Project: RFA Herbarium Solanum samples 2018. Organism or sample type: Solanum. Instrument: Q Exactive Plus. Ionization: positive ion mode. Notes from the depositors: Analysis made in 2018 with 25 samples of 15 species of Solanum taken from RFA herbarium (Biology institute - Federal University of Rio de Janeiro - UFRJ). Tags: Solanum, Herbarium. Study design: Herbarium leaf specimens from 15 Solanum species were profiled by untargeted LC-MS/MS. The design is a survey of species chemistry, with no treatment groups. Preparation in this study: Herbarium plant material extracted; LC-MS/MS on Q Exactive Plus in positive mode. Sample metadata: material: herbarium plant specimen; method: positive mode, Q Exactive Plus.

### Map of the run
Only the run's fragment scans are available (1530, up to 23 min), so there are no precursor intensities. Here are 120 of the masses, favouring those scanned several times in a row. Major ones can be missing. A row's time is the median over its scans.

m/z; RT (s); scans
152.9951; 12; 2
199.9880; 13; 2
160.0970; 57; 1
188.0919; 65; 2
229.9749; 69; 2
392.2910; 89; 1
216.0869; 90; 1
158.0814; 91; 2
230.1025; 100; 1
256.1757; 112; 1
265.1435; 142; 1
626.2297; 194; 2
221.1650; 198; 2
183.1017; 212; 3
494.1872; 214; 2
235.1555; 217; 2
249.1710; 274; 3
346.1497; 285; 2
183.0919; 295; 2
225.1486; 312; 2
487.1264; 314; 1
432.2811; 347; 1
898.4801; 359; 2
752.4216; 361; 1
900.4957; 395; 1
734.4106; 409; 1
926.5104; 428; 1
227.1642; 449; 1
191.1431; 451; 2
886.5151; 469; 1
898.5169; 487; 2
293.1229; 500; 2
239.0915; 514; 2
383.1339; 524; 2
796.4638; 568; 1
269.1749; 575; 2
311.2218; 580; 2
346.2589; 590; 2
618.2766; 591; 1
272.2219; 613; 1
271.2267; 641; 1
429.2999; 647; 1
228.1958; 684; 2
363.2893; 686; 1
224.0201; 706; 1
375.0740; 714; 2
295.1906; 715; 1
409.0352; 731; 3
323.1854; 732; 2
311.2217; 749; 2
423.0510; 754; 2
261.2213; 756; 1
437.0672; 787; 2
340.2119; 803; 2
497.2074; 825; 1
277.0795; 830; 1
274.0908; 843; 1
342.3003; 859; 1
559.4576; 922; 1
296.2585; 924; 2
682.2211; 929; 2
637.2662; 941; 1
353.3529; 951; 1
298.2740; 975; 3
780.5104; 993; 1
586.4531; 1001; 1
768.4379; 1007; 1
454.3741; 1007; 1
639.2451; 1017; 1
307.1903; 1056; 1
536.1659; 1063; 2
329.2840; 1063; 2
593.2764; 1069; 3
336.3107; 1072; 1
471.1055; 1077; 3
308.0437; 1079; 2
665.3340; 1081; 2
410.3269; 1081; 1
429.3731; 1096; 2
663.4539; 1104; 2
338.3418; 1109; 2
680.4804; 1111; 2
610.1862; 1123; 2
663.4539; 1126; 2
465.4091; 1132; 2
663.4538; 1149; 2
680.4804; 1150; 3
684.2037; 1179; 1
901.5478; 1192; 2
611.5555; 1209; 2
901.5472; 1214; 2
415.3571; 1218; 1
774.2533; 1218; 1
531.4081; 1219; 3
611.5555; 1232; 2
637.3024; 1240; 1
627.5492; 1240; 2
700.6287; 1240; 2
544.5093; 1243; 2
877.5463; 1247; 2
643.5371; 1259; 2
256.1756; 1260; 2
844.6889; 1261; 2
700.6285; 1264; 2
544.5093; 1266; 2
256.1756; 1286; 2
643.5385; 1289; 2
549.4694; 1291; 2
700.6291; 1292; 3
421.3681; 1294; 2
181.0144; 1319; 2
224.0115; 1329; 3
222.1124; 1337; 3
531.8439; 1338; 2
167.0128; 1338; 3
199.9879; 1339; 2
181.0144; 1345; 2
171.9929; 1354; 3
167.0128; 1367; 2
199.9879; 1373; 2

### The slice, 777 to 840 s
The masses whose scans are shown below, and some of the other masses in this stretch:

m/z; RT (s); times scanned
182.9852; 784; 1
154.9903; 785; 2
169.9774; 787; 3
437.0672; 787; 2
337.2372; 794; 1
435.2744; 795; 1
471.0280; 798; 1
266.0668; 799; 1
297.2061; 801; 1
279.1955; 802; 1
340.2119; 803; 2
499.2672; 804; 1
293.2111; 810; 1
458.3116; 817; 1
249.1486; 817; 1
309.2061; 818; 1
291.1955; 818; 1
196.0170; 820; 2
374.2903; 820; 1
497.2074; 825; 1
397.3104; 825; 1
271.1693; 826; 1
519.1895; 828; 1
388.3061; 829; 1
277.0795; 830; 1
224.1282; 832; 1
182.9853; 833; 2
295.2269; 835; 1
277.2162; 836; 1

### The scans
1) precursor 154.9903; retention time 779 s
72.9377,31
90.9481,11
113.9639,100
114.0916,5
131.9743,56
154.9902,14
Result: Reads as inorganic or metal-containing ion. Confidence 0.80.

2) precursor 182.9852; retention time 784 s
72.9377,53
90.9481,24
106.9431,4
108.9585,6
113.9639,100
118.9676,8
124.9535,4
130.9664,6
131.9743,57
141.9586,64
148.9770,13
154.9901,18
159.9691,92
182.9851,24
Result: Reads as inorganic or metal-containing ion. Confidence 0.80.

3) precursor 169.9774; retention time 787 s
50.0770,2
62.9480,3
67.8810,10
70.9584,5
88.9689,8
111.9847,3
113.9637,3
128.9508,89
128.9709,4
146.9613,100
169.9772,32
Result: Reads as inorganic or metal-containing ion. Confidence 0.80.

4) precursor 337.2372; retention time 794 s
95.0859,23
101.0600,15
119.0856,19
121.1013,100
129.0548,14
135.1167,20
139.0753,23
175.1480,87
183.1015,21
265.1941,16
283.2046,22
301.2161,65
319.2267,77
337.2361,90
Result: The ion is C20H33O4+. Confidence 1.00.
Peaks:
337.2361 C20H33O4+ (precursor)
319.2267 C20H31O3+ (H2O lost)
301.2161 C20H29O2+ (2 H2O lost)
183.1015 C10H15O3+
175.1480 C13H19+
139.0753 C8H11O2+
135.1167 C10H15+
129.0548 C6H9O3+
121.1013 C9H13+
119.0856 C9H11+
101.0600 C5H9O2+
95.0859 C7H11+

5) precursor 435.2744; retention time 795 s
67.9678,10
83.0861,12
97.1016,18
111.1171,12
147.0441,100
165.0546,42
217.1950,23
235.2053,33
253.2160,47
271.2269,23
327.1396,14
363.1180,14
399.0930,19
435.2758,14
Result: Likely formula C25H38O6 ([M+H]+, ion C25H39O6+). Confidence 0.97.
Peaks:
435.2758 C25H39O6+ (precursor)
271.2269 C16H31O3+
253.2160 C16H29O2+
235.2053 C16H27O+
217.1950 C16H25+
165.0546 C9H9O3+
147.0441 C9H7O2+
111.1171 C8H15+
97.1016 C7H13+
83.0861 C6H11+

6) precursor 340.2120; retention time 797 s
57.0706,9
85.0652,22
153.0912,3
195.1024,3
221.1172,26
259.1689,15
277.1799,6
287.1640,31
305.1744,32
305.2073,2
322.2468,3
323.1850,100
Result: Likely formula C18H26O5 ([M+NH4]+, ion C18H30NO5+). Confidence 0.97.
Peaks:
323.1850 C18H27O5+ (NH3 lost)
305.1744 C18H25O4+ (H2O + NH3 lost)
287.1640 C18H23O3+ (2 H2O + NH3 lost)
277.1799 C17H25O3+ (CH5NO2 lost)
259.1689 C17H23O2+
221.1172 C13H17O3+
85.0652 C5H9O+
57.0706 C4H9+

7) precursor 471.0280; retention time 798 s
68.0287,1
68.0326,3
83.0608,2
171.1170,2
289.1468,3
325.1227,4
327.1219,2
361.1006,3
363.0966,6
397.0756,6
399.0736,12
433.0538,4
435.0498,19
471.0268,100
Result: Low-mass fragments fit 171.1170 C13H15+, 83.0608 C4H7N2+. No confident formula. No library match.

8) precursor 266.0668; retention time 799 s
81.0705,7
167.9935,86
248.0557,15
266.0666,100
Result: Tentatively 2-(1,3-benzothiazol-2-ylsulfanyl)cyclohexan-1-ol, OC1CCCCC1Sc1nc2ccccc2s1 (C13H15NOS2, [M+H]+). Confidence 0.69. Likely class: Benzothiazoles.
Peaks:
266.0666 C13H16NOS2+ (precursor)
248.0557 C13H14NS2+ (H2O lost)
167.9935 C7H6NS2+ (C6H10O lost)
81.0705 C6H9+
Candidates for C13H15NOS2 [M+H]+, with the chance of each:
2-(1,3-benzothiazol-2-ylsulfanyl)cyclohexan-1-ol, OC1CCCCC1Sc1nc2ccccc2s1 0.69
none of these 0.31

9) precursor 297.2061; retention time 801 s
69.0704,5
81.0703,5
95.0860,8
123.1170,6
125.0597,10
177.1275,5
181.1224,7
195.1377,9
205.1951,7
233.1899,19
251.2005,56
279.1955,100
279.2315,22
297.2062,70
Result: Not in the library, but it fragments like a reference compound (CC(C(=O)O)=C1CCC2(C)CCC(O)C(C)C2C1=O) offset by +30.0470 = +C2H6. So [M+H]+ of C17H28O4. The formula is firmer than the structure.
Peaks:
297.2062 C17H29O4+ (precursor)
279.1955 C17H27O3+ (H2O lost)
251.2005 C16H27O2+ (CH2O2 lost)
233.1899 C16H25O+ (CH2O2 + H2O lost)
205.1951 C15H25+ (C2H4O4 lost)
177.1275 C12H17O+
123.1170 C9H15+
95.0860 C7H11+
81.0703 C6H9+
69.0704 C5H9+

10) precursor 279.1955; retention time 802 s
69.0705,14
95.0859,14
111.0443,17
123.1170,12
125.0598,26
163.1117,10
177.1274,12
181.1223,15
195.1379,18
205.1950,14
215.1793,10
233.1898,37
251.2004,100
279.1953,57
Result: Appears at about the same time as scan 9, and the two masses fit one molecule, C17H28O4, as [M+H]+ there and [M+H-H2O]+ here. The ion is then C17H27O3+.
Peaks:
279.1953 C17H27O3+ (precursor)
251.2004 C16H27O2+ (CO lost)
233.1898 C16H25O+ (CH2O2 lost)
215.1793 C16H23+ (CH2O2 + H2O lost)
205.1950 C15H25+ (C2H2O3 lost)
195.1379 C12H19O2+ (C5H8O lost)
181.1223 C11H17O2+ (C6H10O lost)
177.1274 C12H17O+
163.1117 C11H15O+
125.0598 C7H9O2+
123.1170 C9H15+
111.0443 C6H7O2+
95.0859 C7H11+
69.0705 C5H9+

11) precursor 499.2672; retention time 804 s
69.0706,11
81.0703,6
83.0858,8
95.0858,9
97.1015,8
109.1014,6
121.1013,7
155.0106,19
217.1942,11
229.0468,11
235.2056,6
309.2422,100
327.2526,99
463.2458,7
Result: Tentatively the lipid LPG 16:1;O (C22H43O10P, [M+H]+). Confidence 0.51.
Peaks:
463.2458 C22H40O8P+ (2 H2O lost)
327.2526 C19H35O4+
309.2422 C19H33O3+
235.2056 C16H27O+
229.0468 C6H14O7P+
217.1942 C16H25+
155.0106 C3H8O5P+
121.1013 C9H13+
109.1014 C8H13+
97.1015 C7H13+
95.0858 C7H11+
83.0858 C6H11+
81.0703 C6H9+
69.0706 C5H9+

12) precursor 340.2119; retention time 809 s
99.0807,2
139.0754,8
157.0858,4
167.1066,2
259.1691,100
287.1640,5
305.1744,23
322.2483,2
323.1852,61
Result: Likely formula C18H26O5 ([M+NH4]+, ion C18H30NO5+). Confidence 0.93.
Peaks:
323.1852 C18H27O5+ (NH3 lost)
305.1744 C18H25O4+ (H2O + NH3 lost)
287.1640 C18H23O3+ (2 H2O + NH3 lost)
259.1691 C17H23O2+
139.0754 C8H11O2+

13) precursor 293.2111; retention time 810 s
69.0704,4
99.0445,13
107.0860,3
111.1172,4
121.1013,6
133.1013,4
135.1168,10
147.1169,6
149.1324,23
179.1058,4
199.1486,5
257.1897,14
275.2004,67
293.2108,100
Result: The ion is C18H29O3+. Confidence 0.99.
Peaks:
293.2108 C18H29O3+ (precursor)
275.2004 C18H27O2+ (H2O lost)
257.1897 C18H25O+ (2 H2O lost)
199.1486 C15H19+
179.1058 C11H15O2+
149.1324 C11H17+
147.1169 C11H15+
135.1168 C10H15+
133.1013 C10H13+
121.1013 C9H13+
111.1172 C8H15+
107.0860 C8H11+
99.0445 C5H7O2+
69.0704 C5H9+

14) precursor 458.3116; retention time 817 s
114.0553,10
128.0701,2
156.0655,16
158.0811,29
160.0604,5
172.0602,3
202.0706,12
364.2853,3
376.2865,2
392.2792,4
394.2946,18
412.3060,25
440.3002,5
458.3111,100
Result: The ion is C24H44NO7+. Confidence 0.98.
Peaks:
458.3111 C24H44NO7+ (precursor)
440.3002 C24H42NO6+ (H2O lost)
412.3060 C23H42NO5+ (CH2O2 lost)
394.2946 C23H40NO4+ (CH2O2 + H2O lost)
392.2792 C23H38NO4+
364.2853 C22H38NO3+ (C2H6O4 lost)
202.0706 C8H12NO5+
172.0602 C7H10NO4+
160.0604 C6H10NO4+
158.0811 C7H12NO3+
156.0655 C7H10NO3+
128.0701 C6H10NO2+
114.0553 C5H8NO2+

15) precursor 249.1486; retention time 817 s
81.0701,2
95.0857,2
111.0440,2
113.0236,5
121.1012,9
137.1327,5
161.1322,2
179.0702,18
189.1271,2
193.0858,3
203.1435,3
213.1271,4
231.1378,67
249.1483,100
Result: Likely formula C15H20O3 ([M+H]+, ion C15H21O3+). Confidence 0.76.
Peaks:
249.1483 C15H21O3+ (precursor)
231.1378 C15H19O2+ (H2O lost)
213.1271 C15H17O+ (2 H2O lost)
203.1435 C14H19O+ (CH2O2 lost)
193.0858 C11H13O3+ (C4H8 lost)
179.0702 C10H11O3+ (C5H10 lost)
137.1327 C10H17+
121.1012 C9H13+
113.0236 C5H5O3+

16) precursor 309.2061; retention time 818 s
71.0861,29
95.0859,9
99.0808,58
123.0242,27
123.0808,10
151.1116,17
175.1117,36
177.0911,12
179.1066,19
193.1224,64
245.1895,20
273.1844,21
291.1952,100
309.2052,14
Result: The ion is C18H29O4+. Confidence 0.99.
Peaks:
309.2052 C18H29O4+ (precursor)
291.1952 C18H27O3+ (H2O lost)
273.1844 C18H25O2+ (2 H2O lost)
245.1895 C17H25O+ (CH2O2 + H2O lost)
193.1224 C12H17O2+
179.1066 C11H15O2+
177.0911 C11H13O2+
175.1117 C12H15O+
151.1116 C10H15O+
123.0808 C8H11O+
99.0808 C6H11O+
95.0859 C7H11+
71.0861 C5H11+

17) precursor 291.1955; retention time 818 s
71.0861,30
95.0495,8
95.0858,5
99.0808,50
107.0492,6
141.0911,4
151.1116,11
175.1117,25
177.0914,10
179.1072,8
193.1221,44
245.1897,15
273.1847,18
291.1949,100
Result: Tentatively the lipid FA 18:4;O2 (C18H28O4, [M+H-H2O]+). Confidence 0.51.
Peaks:
291.1949 C18H27O3+ (precursor)
273.1847 C18H25O2+ (H2O lost)
245.1897 C17H25O+ (CH2O2 lost)
193.1221 C12H17O2+ (C6H10O lost)
179.1072 C11H15O2+
177.0914 C11H13O2+
175.1117 C12H15O+
151.1116 C10H15O+
141.0911 C8H13O2+
107.0492 C7H7O+
99.0808 C6H11O+
95.0858 C7H11+
95.0495 C6H7O+
71.0861 C5H11+

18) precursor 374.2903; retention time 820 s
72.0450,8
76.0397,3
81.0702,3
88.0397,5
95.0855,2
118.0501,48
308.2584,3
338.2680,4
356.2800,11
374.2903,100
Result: Likely formula C20H39NO5 ([M+H]+, ion C20H40NO5+). Confidence 0.88.
Peaks:
374.2903 C20H40NO5+ (precursor)
356.2800 C20H38NO4+ (H2O lost)
308.2584 C19H34NO2+
118.0501 C4H8NO3+
95.0855 C7H11+
88.0397 C3H6NO2+
81.0702 C6H9+
76.0397 C2H6NO2+
72.0450 C3H6NO+

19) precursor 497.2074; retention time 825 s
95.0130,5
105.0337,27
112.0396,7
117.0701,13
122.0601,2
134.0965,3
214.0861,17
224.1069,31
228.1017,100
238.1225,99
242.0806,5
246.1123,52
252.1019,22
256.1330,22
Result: Tentatively O=C(NC(COC(=O)C(Cc1ccccc1)NC(=O)c1ccco1)Cc1ccccc1)c1ccccc1 (C30H28N2O5, [M+H]+). Confidence 0.67.
Peaks:
256.1330 C16H18NO2+
252.1019 C16H14NO2+
246.1123 C14H16NO3+
242.0806 C14H12NO3+
238.1225 C16H16NO+
228.1017 C14H14NO2+
224.1069 C15H14NO+
214.0861 C13H12NO2+
117.0701 C9H9+
112.0396 C5H6NO2+
105.0337 C7H5O+
95.0130 C5H3O2+
Candidates for C30H28N2O5 [M+H]+, with the chance of each:
O=C(NC(COC(=O)C(Cc1ccccc1)NC(=O)c1ccco1)Cc1ccccc1)c1ccccc1 0.67
none of these 0.33

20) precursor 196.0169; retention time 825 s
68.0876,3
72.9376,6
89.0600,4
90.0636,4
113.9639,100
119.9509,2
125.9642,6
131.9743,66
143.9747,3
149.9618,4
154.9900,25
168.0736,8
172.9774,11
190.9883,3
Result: Reads as inorganic or metal-containing ion. Confidence 0.80.

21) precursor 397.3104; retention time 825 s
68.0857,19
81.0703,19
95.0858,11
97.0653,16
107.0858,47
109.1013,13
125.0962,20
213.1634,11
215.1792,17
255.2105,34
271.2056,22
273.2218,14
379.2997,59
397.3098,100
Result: The ion is C27H41O2+. Confidence 1.00.
Peaks:
397.3098 C27H41O2+ (precursor)
379.2997 C27H39O+ (H2O lost)
273.2218 C19H29O+
271.2056 C19H27O+
255.2105 C19H27+
215.1792 C16H23+
213.1634 C16H21+
125.0962 C8H13O+
109.1013 C8H13+
107.0858 C8H11+
97.0653 C6H9O+
95.0858 C7H11+
81.0703 C6H9+

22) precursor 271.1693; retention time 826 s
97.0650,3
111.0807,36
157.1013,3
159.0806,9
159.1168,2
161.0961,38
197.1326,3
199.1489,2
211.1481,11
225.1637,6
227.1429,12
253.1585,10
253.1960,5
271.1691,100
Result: The ion is C18H23O2+. Confidence 1.00.
Peaks:
271.1691 C18H23O2+ (precursor)
253.1585 C18H21O+ (H2O lost)
227.1429 C16H19O+ (C2H4O lost)
225.1637 C17H21+ (CH2O2 lost)
211.1481 C16H19+ (C2H4O2 lost)
199.1489 C15H19+ (C3H4O2 lost)
197.1326 C15H17+ (C3H6O2 lost)
161.0961 C11H13O+
159.1168 C12H15+
159.0806 C11H11O+
157.1013 C12H13+
111.0807 C7H11O+
97.0650 C6H9O+

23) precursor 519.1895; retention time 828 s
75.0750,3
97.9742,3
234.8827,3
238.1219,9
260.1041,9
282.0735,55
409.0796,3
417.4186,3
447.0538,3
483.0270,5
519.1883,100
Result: Appears at about the same time as scan 19, and the two masses fit one molecule, C30H28N2O5, as [M+H]+ there and [M+Na]+ here. Tentatively O=C(NC(COC(=O)C(Cc1ccccc1)NC(=O)c1ccco1)Cc1ccccc1)c1ccccc1 (C30H28N2O5, [M+Na]+). Confidence 0.59.
Peaks:
519.1883 C30H28N2NaO5+ (precursor)
409.0796 C22H14N2NaO5+
282.0735 C14H13NNaO4+
260.1041 C16H15NNaO+
238.1219 C16H16NO+
Candidates for C30H28N2O5 [M+Na]+, with the chance of each:
O=C(NC(COC(=O)C(Cc1ccccc1)NC(=O)c1ccco1)Cc1ccccc1)c1ccccc1 0.59
Cc1ccc(C)c(NC(=O)C(OC(=O)C(Cc2ccccc2)NC(=O)c2ccco2)c2ccccc2)c1 0.08
none of these 0.33

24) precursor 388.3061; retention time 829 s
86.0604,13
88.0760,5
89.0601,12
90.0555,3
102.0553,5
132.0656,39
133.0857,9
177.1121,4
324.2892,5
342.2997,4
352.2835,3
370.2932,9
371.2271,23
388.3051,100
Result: The ion is C21H42NO5+. Confidence 0.96.
Peaks:
388.3051 C21H42NO5+ (precursor)
342.2997 C20H40NO3+ (CH2O2 lost)
324.2892 C20H38NO2+ (CH2O2 + H2O lost)
132.0656 C5H10NO3+
102.0553 C4H8NO2+
90.0555 C3H8NO2+
88.0760 C4H10NO+
86.0604 C4H8NO+

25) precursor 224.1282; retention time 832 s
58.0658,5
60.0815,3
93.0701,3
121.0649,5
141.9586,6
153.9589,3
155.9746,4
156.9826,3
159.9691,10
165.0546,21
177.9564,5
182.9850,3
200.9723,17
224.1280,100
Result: Best ion formula, uncertain: C12H18NO3+.

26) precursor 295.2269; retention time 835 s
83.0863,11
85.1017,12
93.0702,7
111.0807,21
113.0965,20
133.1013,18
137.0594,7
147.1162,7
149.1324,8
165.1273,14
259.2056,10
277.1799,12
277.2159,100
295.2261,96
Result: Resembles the [M+H-2H2O]+ spectrum of FA 18:2;O3 (m/z 293.2111); the precursor differs by +H2. Ion formula C18H31O3+. The formula is firmer than the structure.
Peaks:
295.2261 C18H31O3+ (precursor)
277.2159 C18H29O2+ (H2O lost)
259.2056 C18H27O+ (2 H2O lost)
165.1273 C11H17O+
149.1324 C11H17+
147.1162 C11H15+
133.1013 C10H13+
111.0807 C7H11O+
93.0702 C7H9+
85.1017 C6H13+
83.0863 C6H11+

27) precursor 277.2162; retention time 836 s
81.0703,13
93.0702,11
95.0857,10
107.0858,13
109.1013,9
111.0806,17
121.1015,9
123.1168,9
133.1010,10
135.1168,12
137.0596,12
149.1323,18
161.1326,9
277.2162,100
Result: The ion is C18H29O2+. Confidence 1.00.
Peaks:
277.2162 C18H29O2+ (precursor)
161.1326 C12H17+
149.1323 C11H17+
137.0596 C8H9O2+
135.1168 C10H15+
133.1010 C10H13+
123.1168 C9H15+
121.1015 C9H13+
111.0806 C7H11O+
109.1013 C8H13+
107.0858 C8H11+
95.0857 C7H11+
93.0702 C7H9+
81.0703 C6H9+

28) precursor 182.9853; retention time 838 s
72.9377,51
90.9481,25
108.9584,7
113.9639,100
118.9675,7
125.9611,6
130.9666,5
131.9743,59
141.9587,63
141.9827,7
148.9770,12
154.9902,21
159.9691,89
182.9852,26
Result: Reads as inorganic or metal-containing ion. Confidence 0.80.

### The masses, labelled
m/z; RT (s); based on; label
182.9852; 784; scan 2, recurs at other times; probably an inorganic or metal-containing ion (perhaps background, or a peak's tail)
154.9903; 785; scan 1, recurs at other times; probably an inorganic or metal-containing ion (perhaps background, or a peak's tail)
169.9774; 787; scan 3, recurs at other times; probably an inorganic or metal-containing ion (perhaps background, or a peak's tail)
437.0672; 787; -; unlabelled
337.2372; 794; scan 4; C20H33O4+
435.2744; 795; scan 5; probably C25H38O6 [M+H]+
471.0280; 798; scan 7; unlabelled
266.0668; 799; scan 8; tentatively 2-(1,3-benzothiazol-2-ylsulfanyl)cyclohexan-1-ol, C13H15NOS2 [M+H]+, usually a lab contaminant
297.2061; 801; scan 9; probably C17H28O4 [M+H]+
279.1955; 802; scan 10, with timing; probably [M+H-H2O]+ of the molecule that gives 297.2061 (C17H28O4)
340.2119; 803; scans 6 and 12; probably C18H26O5 [M+NH4]+
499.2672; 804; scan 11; tentatively LPG 16:1;O, C22H43O10P [M+H]+
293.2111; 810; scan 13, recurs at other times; C18H29O3+ (perhaps background, or a peak's tail)
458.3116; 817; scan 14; C24H44NO7+
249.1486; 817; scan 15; probably C15H20O3 [M+H]+
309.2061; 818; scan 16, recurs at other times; C18H29O4+ (perhaps background, or a peak's tail)
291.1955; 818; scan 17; tentatively FA 18:4;O2, C18H28O4 [M+H-H2O]+
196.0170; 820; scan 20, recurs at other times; probably an inorganic or metal-containing ion (perhaps background, or a peak's tail)
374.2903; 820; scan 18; probably C20H39NO5 [M+H]+
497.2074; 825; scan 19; tentatively O=C(NC(COC(=O)C(Cc1ccccc1)NC(=O)c1ccco1)Cc1ccccc1)c1ccccc1, C30H28N2O5 [M+H]+
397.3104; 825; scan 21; C27H41O2+
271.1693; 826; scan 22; C18H23O2+
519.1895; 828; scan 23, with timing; probably [M+Na]+ of the molecule that gives 497.2074 (C30H28N2O5)
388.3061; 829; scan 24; C21H42NO5+
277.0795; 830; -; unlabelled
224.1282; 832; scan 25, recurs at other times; tentatively C12H18NO3+ (perhaps background, or a peak's tail)
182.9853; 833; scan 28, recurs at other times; probably an inorganic or metal-containing ion (perhaps background, or a peak's tail)
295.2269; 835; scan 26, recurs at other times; C18H31O3+ (perhaps background, or a peak's tail)
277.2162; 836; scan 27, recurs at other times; C18H29O2+ (perhaps background, or a peak's tail)

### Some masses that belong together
- At 801 s, 2 masses probably come from one molecule, C17H28O4: 297.2061 [M+H]+ and 279.1955 [M+H-H2O]+.
- At 825 s, 2 masses probably come from one molecule, tentatively O=C(NC(COC(=O)C(Cc1ccccc1)NC(=O)c1ccco1)Cc1ccccc1)c1ccccc1 (C30H28N2O5): 497.2074 [M+H]+ and 519.1895 [M+Na]+.